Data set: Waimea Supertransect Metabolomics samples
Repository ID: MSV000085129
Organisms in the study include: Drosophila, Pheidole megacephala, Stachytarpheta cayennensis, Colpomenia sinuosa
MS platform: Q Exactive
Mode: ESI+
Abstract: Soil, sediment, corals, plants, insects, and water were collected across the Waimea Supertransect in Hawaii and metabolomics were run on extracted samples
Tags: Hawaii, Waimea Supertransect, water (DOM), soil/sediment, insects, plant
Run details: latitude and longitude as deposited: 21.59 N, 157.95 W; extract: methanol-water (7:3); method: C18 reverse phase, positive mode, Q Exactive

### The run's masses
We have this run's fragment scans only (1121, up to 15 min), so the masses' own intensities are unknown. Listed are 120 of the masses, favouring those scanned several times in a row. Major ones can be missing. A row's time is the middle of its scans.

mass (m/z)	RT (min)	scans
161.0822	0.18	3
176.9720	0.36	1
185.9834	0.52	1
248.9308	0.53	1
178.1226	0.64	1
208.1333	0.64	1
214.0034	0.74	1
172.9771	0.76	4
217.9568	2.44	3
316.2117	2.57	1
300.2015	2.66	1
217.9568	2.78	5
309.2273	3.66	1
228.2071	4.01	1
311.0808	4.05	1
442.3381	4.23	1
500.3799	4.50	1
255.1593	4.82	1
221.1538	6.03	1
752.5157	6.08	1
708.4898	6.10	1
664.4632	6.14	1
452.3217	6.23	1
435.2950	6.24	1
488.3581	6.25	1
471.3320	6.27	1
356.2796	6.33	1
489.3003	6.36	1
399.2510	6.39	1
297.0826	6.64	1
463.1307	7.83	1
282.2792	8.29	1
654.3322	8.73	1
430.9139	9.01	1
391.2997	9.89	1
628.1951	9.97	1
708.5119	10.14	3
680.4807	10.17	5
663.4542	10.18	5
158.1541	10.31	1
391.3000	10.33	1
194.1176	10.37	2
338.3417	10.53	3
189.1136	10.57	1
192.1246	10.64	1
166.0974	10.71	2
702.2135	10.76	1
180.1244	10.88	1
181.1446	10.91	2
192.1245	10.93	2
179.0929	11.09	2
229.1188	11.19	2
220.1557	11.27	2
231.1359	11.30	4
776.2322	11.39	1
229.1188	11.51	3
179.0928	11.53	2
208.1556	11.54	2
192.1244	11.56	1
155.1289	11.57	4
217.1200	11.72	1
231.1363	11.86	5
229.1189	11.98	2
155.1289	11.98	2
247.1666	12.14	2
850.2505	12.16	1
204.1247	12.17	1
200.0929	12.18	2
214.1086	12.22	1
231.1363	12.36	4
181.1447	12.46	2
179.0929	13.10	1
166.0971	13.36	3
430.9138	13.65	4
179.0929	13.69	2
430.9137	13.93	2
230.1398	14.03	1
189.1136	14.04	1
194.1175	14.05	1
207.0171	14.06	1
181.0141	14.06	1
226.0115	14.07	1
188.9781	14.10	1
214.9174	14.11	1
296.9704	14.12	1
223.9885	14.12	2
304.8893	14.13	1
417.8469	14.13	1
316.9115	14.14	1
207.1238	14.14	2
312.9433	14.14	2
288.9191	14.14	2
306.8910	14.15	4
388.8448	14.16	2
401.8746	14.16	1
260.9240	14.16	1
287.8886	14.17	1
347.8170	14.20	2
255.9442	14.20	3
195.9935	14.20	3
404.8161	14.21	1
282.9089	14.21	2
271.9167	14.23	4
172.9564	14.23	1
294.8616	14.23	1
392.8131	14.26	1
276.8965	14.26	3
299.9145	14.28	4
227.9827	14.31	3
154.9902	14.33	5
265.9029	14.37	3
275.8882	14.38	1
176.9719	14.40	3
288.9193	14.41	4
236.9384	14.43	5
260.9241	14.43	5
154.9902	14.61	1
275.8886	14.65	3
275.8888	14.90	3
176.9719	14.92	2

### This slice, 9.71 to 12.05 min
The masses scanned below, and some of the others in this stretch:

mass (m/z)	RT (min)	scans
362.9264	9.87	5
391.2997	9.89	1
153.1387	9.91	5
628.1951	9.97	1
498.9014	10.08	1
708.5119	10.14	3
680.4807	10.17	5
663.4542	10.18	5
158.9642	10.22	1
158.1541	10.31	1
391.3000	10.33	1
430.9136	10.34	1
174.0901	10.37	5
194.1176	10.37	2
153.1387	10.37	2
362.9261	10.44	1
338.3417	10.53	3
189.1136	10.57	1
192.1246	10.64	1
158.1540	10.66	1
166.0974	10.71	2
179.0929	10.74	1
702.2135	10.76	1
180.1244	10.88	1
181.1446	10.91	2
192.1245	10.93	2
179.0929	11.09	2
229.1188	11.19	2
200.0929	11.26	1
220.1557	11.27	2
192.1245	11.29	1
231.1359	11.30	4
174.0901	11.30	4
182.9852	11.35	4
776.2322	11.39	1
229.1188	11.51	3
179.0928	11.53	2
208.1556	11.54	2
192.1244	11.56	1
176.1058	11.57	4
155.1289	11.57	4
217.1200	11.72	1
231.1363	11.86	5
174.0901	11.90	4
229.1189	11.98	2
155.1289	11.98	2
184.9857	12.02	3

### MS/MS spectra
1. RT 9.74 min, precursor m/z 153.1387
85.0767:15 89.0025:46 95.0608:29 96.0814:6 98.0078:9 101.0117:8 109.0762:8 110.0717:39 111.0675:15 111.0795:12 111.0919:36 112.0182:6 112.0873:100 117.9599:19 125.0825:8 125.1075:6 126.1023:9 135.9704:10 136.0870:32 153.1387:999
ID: Ion formula probably C9H17N2+. The call may need more than this one scan.

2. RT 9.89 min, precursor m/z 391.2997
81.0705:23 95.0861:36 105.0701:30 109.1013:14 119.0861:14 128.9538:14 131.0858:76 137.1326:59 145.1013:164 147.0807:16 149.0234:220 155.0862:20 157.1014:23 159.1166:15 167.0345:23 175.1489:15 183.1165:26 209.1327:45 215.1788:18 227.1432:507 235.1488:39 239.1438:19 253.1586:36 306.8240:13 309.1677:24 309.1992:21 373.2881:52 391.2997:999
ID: Ion formula probably C28H39O+. Estimated probability 0.78.
Assigned peaks:
  81.0705 C6H9+
  95.0861 C7H11+
  105.0701 C8H9+
  131.0858 C10H11+
  137.1326 C10H17+
  145.1013 C11H13+
  157.1014 C12H13+
  183.1165 C14H15+
  209.1327 C16H17+ (loss of C12H22O)
  227.1432 C16H19O+ (loss of C12H20)
  235.1488 C18H19+ (loss of C10H20O)
  253.1586 C18H21O+ (loss of C10H18)
  391.2997 C28H39O+ precursor

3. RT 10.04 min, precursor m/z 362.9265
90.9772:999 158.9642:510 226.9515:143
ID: Likely salt cluster ion. Estimated probability 0.94.

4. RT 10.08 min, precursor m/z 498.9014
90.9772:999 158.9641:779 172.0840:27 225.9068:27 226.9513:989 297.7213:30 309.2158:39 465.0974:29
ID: Likely salt cluster ion. Estimated probability 0.96.

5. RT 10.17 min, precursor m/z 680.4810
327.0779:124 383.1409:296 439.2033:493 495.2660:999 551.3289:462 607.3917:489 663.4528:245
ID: Likely Tris(2,4-di-tert-butylphenyl)phosphate, CC(C)(C)c1ccc(OP(=O)(Oc2ccc(C(C)(C)C)cc2C(C)(C)C)Oc2ccc(C(C)(C)C)cc2C(C)(C)C)c(C(C)(C)C)c1 (C42H63O4P, [M+NH4]+). Estimated probability 0.84. Likely class: Organic phosphoric acids and derivatives.
Assigned peaks:
  327.0779 C18H16O4P+
  383.1409 C22H24O4P+
  439.2033 C26H32O4P+
  495.2660 C30H40O4P+ (loss of C12H27N)
  551.3289 C34H48O4P+ (loss of C8H19N)
  607.3917 C38H56O4P+ (loss of C4H11N)
Structure candidates for C42H63O4P [M+NH4]+, most likely first:
  Tris(2,4-di-tert-butylphenyl)phosphate, CC(C)(C)c1ccc(OP(=O)(Oc2ccc(C(C)(C)C)cc2C(C)(C)C)Oc2ccc(C(C)(C)C)cc2C(C)(C)C)c(C(C)(C)C)c1 (0.84)
  something else (0.16)

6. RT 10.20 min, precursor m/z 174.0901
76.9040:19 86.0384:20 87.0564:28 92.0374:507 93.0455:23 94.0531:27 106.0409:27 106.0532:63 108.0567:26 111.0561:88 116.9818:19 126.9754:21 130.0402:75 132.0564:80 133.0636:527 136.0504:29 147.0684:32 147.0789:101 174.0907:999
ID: Losses from the precursor: HCN to 147.0789. Fragments with one fitting formula: 130.0402 C7H4N3+.

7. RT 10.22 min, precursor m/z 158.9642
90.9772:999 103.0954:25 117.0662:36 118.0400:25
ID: Likely salt cluster ion. Estimated probability 0.80.

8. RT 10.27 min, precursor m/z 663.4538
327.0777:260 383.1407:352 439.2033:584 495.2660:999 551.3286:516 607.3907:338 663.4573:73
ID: Appears at about the same time as scan 5, and together they fit one molecule, C42H63O4P, as [M+NH4]+ there and [M+H]+ here. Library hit: Tris(2,4-di-tert-butylphenyl)phosphate; C42H63O4P; [M+H]+; CC(C)(C)c1ccc(OP(=O)(Oc2ccc(C(C)(C)C)cc2C(C)(C)C)Oc2ccc(C(C)(C)C)cc2C(C)(C)C)c(C(C)(C)C)c1. (Organic acids and derivatives / Organic phosphoric acids and derivatives).
Assigned peaks:
  383.1407 C22H24O4P+
  439.2033 C26H32O4P+
  495.2660 C30H40O4P+ (loss of C12H24)
  551.3286 C34H48O4P+ (loss of C8H16)
  607.3907 C38H56O4P+ (loss of C4H8)
  663.4573 C42H64O4P+ precursor

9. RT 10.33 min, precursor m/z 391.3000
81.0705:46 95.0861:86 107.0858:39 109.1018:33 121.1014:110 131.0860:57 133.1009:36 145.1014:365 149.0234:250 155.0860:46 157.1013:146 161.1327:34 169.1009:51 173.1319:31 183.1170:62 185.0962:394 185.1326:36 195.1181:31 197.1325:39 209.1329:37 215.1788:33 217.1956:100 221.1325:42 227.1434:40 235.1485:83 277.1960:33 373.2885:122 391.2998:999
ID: Ion formula probably C28H39O+. Estimated probability 0.79.
Assigned peaks:
  81.0705 C6H9+
  95.0861 C7H11+
  107.0858 C8H11+
  109.1018 C8H13+
  121.1014 C9H13+
  131.0860 C10H11+
  133.1009 C10H13+
  145.1014 C11H13+
  155.0860 C12H11+
  157.1013 C12H13+
  161.1327 C12H17+
  169.1009 C13H13+
  183.1170 C14H15+
  185.0962 C13H13O+
  185.1326 C14H17+
  195.1181 C15H15+ (loss of C13H24O)
  197.1325 C15H17+ (loss of C13H22O)
  209.1329 C16H17+ (loss of C12H22O)
  217.1956 C16H25+ (loss of C12H14O)
  221.1325 C17H17+ (loss of C11H22O)
  227.1434 C16H19O+ (loss of C12H20)
  235.1485 C18H19+ (loss of C10H20O)
  277.1960 C21H25+ (loss of C7H14O)
  373.2885 C28H37+ (loss of H2O)
  391.2998 C28H39O+ precursor
Structure candidates for C28H38O [M+H]+, most likely first:
  CC(C)c1ccc(C2=CCC3C4CC=C5CC(O)CCC5(C)C4CCC23C)cc1 (0.09)
  CC(=O)C=C1CCC(C)=C(C=CC(C)=CC=CC(C)=CC=CC=C(C)C)C1(C)C (0.07)
  CCC1C=CC=C(C2=CCC3C4CC=C5CC(O)CCC5(C)C4CCC23C)C=C1 (0.05)
  something else (0.79)

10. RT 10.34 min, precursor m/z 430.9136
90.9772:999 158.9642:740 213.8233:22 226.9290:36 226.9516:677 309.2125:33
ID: Likely salt cluster ion. Estimated probability 0.84.

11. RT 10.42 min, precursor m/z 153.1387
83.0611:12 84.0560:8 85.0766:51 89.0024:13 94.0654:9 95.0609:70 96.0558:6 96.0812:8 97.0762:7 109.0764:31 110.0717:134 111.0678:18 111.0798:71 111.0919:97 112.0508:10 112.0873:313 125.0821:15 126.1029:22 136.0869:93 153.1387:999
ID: Ion formula C9H17N2+; adduct and structure open. This scan alone may not settle the call.

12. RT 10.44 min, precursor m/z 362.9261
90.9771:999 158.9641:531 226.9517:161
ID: Likely salt cluster ion. Estimated probability 0.94.

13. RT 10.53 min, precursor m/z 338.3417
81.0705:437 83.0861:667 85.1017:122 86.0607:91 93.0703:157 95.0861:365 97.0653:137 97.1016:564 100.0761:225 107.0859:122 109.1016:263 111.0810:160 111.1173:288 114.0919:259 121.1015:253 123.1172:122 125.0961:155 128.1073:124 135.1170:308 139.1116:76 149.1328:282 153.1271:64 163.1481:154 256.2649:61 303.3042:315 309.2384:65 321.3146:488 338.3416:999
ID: Ion C22H44NO+, likely [M+H]+ of C22H43NO; structure open. Estimated probability 0.97. Likely class: Fatty Acyls.
Assigned peaks:
  81.0705 C6H9+
  83.0861 C6H11+
  85.1017 C6H13+
  86.0607 C4H8NO+
  93.0703 C7H9+
  95.0861 C7H11+
  97.0653 C6H9O+
  97.1016 C7H13+
  100.0761 C5H10NO+
  107.0859 C8H11+
  109.1016 C8H13+
  111.0810 C7H11O+
  111.1173 C8H15+
  114.0919 C6H12NO+
  121.1015 C9H13+
  123.1172 C9H15+
  125.0961 C8H13O+
  128.1073 C7H14NO+
  135.1170 C10H15+
  139.1116 C9H15O+ (loss of C13H29N)
  149.1328 C11H17+
  153.1271 C10H17O+ (loss of C12H27N)
  163.1481 C12H19+
  256.2649 C16H34NO+ (loss of C6H10)
  338.3416 C22H44NO+ precursor

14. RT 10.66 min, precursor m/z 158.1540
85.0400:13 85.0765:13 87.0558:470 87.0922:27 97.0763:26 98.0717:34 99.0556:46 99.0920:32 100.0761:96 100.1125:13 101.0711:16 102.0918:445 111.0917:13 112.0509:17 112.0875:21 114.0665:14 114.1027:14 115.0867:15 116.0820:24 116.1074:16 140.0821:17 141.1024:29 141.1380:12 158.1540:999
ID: Ion C9H20NO+, likely [M+H]+ of C9H19NO; structure open. Estimated probability 0.94.
Assigned peaks:
  100.0761 C5H10NO+ (loss of C4H10)
  102.0918 C5H12NO+ (loss of C4H8)
  158.1540 C9H20NO+ precursor

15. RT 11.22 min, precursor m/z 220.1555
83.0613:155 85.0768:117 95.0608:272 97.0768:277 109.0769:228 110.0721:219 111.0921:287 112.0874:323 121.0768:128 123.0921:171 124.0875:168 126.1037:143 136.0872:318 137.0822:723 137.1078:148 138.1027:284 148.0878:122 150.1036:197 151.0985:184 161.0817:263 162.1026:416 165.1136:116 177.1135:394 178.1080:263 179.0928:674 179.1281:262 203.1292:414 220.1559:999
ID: Ion formula probably C11H18N5+. Estimated probability 0.52.
Assigned peaks:
  83.0613 C4H7N2+ (loss of C7H11N3)
  85.0768 C4H9N2+ (loss of C7H9N3)
  95.0608 C5H7N2+ (loss of C6H11N3)
  97.0768 C5H9N2+ (loss of C6H9N3)
  109.0769 C6H9N2+ (loss of C5H9N3)
  110.0721 C5H8N3+ (loss of C6H10N2)
  111.0921 C6H11N2+ (loss of C5H7N3)
  112.0874 C5H10N3+ (loss of C6H8N2)
  121.0768 C7H9N2+ (loss of C4H9N3)
  123.0921 C7H11N2+ (loss of C4H7N3)
  124.0875 C6H10N3+ (loss of C5H8N2)
  126.1037 C6H12N3+ (loss of C5H6N2)
  136.0872 C7H10N3+ (loss of C4H8N2)
  137.0822 C6H9N4+ (loss of C5H9N)
  137.1078 C8H13N2+ (loss of C3H5N3)
  138.1027 C7H12N3+ (loss of C4H6N2)
  148.0878 C8H10N3+ (loss of C3H8N2)
  150.1036 C8H12N3+ (loss of C3H6N2)
  151.0985 C7H11N4+ (loss of C4H7N)
  161.0817 C8H9N4+ (loss of C3H9N)
  162.1026 C9H12N3+ (loss of C2H6N2)
  165.1136 C8H13N4+ (loss of C3H5N)
  203.1292 C11H15N4+ (loss of NH3)
  220.1559 C11H18N5+ precursor

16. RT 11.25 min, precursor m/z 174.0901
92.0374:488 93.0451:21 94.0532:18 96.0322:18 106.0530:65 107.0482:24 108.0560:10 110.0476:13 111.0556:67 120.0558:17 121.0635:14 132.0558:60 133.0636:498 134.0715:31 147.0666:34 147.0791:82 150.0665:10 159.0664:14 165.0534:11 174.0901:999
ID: Losses from the precursor: HCN to 147.0791. Fragments with one fitting formula: 134.0715 C7H8N3+, 132.0558 C7H6N3+.

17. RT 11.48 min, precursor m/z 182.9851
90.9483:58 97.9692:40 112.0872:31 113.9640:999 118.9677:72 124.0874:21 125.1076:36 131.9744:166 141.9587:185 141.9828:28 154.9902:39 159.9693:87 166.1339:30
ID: Reads as iron adduct ion (FeC5H7N2O2+). This scan alone may not settle the call. Estimated probability 0.91.

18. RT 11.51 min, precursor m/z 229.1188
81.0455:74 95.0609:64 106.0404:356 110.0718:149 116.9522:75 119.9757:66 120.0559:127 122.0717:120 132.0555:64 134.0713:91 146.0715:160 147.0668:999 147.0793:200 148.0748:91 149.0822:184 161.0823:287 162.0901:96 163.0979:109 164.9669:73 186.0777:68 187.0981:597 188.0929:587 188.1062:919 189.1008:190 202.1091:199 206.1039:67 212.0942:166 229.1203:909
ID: Ion formula probably C11H13N6+. Estimated probability 0.57.
Assigned peaks:
  81.0455 C4H5N2+ (loss of C7H8N4)
  95.0609 C5H7N2+ (loss of C6H6N4)
  106.0404 C5H4N3+ (loss of C6H9N3)
  110.0718 C5H8N3+ (loss of C6H5N3)
  120.0559 C6H6N3+ (loss of C5H7N3)
  122.0717 C6H8N3+ (loss of C5H5N3)
  132.0555 C7H6N3+ (loss of C4H7N3)
  134.0713 C7H8N3+ (loss of C4H5N3)
  146.0715 C8H8N3+ (loss of C3H5N3)
  147.0668 C7H7N4+ (loss of C4H6N2)
  147.0793 C8H9N3+•
  149.0822 C7H9N4+ (loss of C4H4N2)
  161.0823 C8H9N4+ (loss of C3H4N2)
  163.0979 C8H11N4+ (loss of C3H2N2)
  186.0777 C9H8N5+ (loss of C2H5N)
  187.0981 C10H11N4+ (loss of CH2N2)
  188.0929 C9H10N5+ (loss of C2H3N)
  188.1062 C10H12N4+•
  202.1091 C10H12N5+ (loss of HCN)
  212.0942 C11H10N5+ (loss of NH3)
  229.1203 C11H13N6+ precursor

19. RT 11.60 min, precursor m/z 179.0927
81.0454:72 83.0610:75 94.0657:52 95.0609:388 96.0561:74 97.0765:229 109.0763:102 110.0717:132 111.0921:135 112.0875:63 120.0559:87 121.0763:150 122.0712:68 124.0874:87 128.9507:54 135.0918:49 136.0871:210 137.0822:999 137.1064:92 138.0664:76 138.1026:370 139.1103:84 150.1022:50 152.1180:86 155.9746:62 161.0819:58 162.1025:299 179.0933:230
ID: Ion C8H11N4O+, likely [M+H]+ of C8H10N4O; structure open. Estimated probability 0.86.
Assigned peaks:
  81.0454 C4H5N2+ (loss of C4H6N2O)
  83.0610 C4H7N2+ (loss of C4H4N2O)
  94.0657 C6H8N+ (loss of C2H3N3O)
  95.0609 C5H7N2+ (loss of C3H4N2O)
  96.0561 C4H6N3+ (loss of C4H5NO)
  97.0765 C5H9N2+ (loss of C3H2N2O)
  109.0763 C6H9N2+ (loss of C2H2N2O)
  110.0717 C5H8N3+ (loss of C3H3NO)
  111.0921 C6H11N2+ (loss of C2N2O)
  112.0875 C5H10N3+ (loss of C3HNO)
  120.0559 C6H6N3+ (loss of C2H5NO)
  121.0763 C7H9N2+ (loss of CH2N2O)
  122.0712 C6H8N3+ (loss of C2H3NO)
  124.0874 C6H10N3+ (loss of C2HNO)
  136.0871 C7H10N3+ (loss of HNCO)
  137.0822 C6H9N4+ (loss of C2H2O)
  138.0664 C6H8N3O+ (loss of C2H3N)
  161.0819 C8H9N4+ (loss of H2O)
  179.0933 C8H11N4O+ precursor

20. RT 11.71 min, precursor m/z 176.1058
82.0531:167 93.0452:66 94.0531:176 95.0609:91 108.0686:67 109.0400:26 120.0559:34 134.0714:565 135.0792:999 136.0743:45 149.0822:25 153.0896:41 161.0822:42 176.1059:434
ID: Fragments with one fitting formula: 134.0714 C7H8N3+.

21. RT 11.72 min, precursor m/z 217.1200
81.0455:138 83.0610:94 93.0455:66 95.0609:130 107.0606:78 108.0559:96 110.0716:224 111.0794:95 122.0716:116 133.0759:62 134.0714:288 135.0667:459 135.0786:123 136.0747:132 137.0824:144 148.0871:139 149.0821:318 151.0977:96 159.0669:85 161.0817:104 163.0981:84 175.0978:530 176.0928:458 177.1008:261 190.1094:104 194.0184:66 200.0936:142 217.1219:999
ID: Losses from the precursor: NH3 to 200.0936, HCN to 190.1094. Fragments with one fitting formula: 163.0981 C8H11N4+, 159.0669 C8H7N4+, 148.0871 C8H10N3+, 137.0824 C6H9N4+, 135.0667 C6H7N4+, 134.0714 C7H8N3+, 122.0716 C6H8N3+, 110.0716 C5H8N3+, 108.0559 C5H6N3+, 95.0609 C5H7N2+, 83.0610 C4H7N2+, 81.0455 C4H5N2+.

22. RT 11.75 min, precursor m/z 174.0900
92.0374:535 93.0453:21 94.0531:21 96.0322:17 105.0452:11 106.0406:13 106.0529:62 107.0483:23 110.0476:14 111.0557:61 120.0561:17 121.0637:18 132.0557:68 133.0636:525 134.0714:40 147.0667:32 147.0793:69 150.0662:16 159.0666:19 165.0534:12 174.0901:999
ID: Losses from the precursor: HCN to 147.0793. Fragments with one fitting formula: 147.0667 C7H7N4+, 134.0714 C7H8N3+, 132.0557 C7H6N3+.

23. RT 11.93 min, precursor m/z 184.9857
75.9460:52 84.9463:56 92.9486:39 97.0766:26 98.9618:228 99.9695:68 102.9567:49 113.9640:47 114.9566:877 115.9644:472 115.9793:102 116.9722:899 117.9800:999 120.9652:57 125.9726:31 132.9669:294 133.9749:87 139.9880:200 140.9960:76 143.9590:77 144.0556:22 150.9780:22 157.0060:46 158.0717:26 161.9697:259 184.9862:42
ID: Likely inorganic or metal-containing ion. Estimated probability 0.80.

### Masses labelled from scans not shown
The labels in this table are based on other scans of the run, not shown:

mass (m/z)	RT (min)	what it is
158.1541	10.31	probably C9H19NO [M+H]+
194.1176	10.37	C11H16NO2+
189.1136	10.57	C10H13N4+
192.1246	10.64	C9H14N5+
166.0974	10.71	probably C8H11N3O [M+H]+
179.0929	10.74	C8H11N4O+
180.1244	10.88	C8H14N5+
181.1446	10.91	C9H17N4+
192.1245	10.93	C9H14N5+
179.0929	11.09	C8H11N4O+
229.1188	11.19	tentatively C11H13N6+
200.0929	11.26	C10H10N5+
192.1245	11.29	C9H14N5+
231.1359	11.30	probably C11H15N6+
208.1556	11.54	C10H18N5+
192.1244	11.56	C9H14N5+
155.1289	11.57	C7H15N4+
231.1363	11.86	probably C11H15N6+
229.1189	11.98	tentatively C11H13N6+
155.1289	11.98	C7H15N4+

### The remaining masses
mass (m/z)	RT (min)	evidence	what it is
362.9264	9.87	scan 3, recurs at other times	probably a salt cluster ion (perhaps background, or a peak's tail)
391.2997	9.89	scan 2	tentatively C28H39O+
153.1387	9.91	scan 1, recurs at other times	tentatively C9H17N2+ (perhaps background, or a peak's tail)
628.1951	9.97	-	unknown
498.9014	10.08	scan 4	probably a salt cluster ion
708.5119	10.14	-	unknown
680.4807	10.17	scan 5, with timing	probably [M+NH4]+ of the molecule that gives 663.4542 (putatively Tris(2,4-di-tert-butylphenyl)phosphate), usually a lab contaminant
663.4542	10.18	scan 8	putatively Tris(2,4-di-tert-butylphenyl)phosphate, C42H63O4P [M+H]+, usually a lab contaminant
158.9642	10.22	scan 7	probably a salt cluster ion
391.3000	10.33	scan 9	tentatively C28H39O+
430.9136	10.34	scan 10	probably a salt cluster ion
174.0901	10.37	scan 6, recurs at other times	unknown (perhaps background, or a peak's tail)
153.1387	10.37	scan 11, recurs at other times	probably C9H17N2+ (perhaps background, or a peak's tail)
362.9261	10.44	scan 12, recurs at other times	probably a salt cluster ion (perhaps background, or a peak's tail)
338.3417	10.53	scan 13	probably C22H43NO [M+H]+
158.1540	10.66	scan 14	probably C9H19NO [M+H]+
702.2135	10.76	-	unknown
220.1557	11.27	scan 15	tentatively C11H18N5+
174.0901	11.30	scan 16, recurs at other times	unknown (perhaps background, or a peak's tail)
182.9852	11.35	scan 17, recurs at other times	probably an iron adduct ion (perhaps background, or a peak's tail)
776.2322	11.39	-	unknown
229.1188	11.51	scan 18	tentatively C11H13N6+
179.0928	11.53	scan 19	probably C8H10N4O [M+H]+
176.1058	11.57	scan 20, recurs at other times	unknown (perhaps background, or a peak's tail)
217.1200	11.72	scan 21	unknown
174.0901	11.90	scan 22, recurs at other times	unknown (perhaps background, or a peak's tail)
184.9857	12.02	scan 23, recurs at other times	probably an inorganic or metal-containing ion (perhaps background, or a peak's tail)

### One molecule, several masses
- At 10.18 min, 2 masses probably come from one molecule, putatively Tris(2,4-di-tert-butylphenyl)phosphate (C42H63O4P), usually a lab contaminant: 663.4542 [M+H]+ and 680.4807 [M+NH4]+.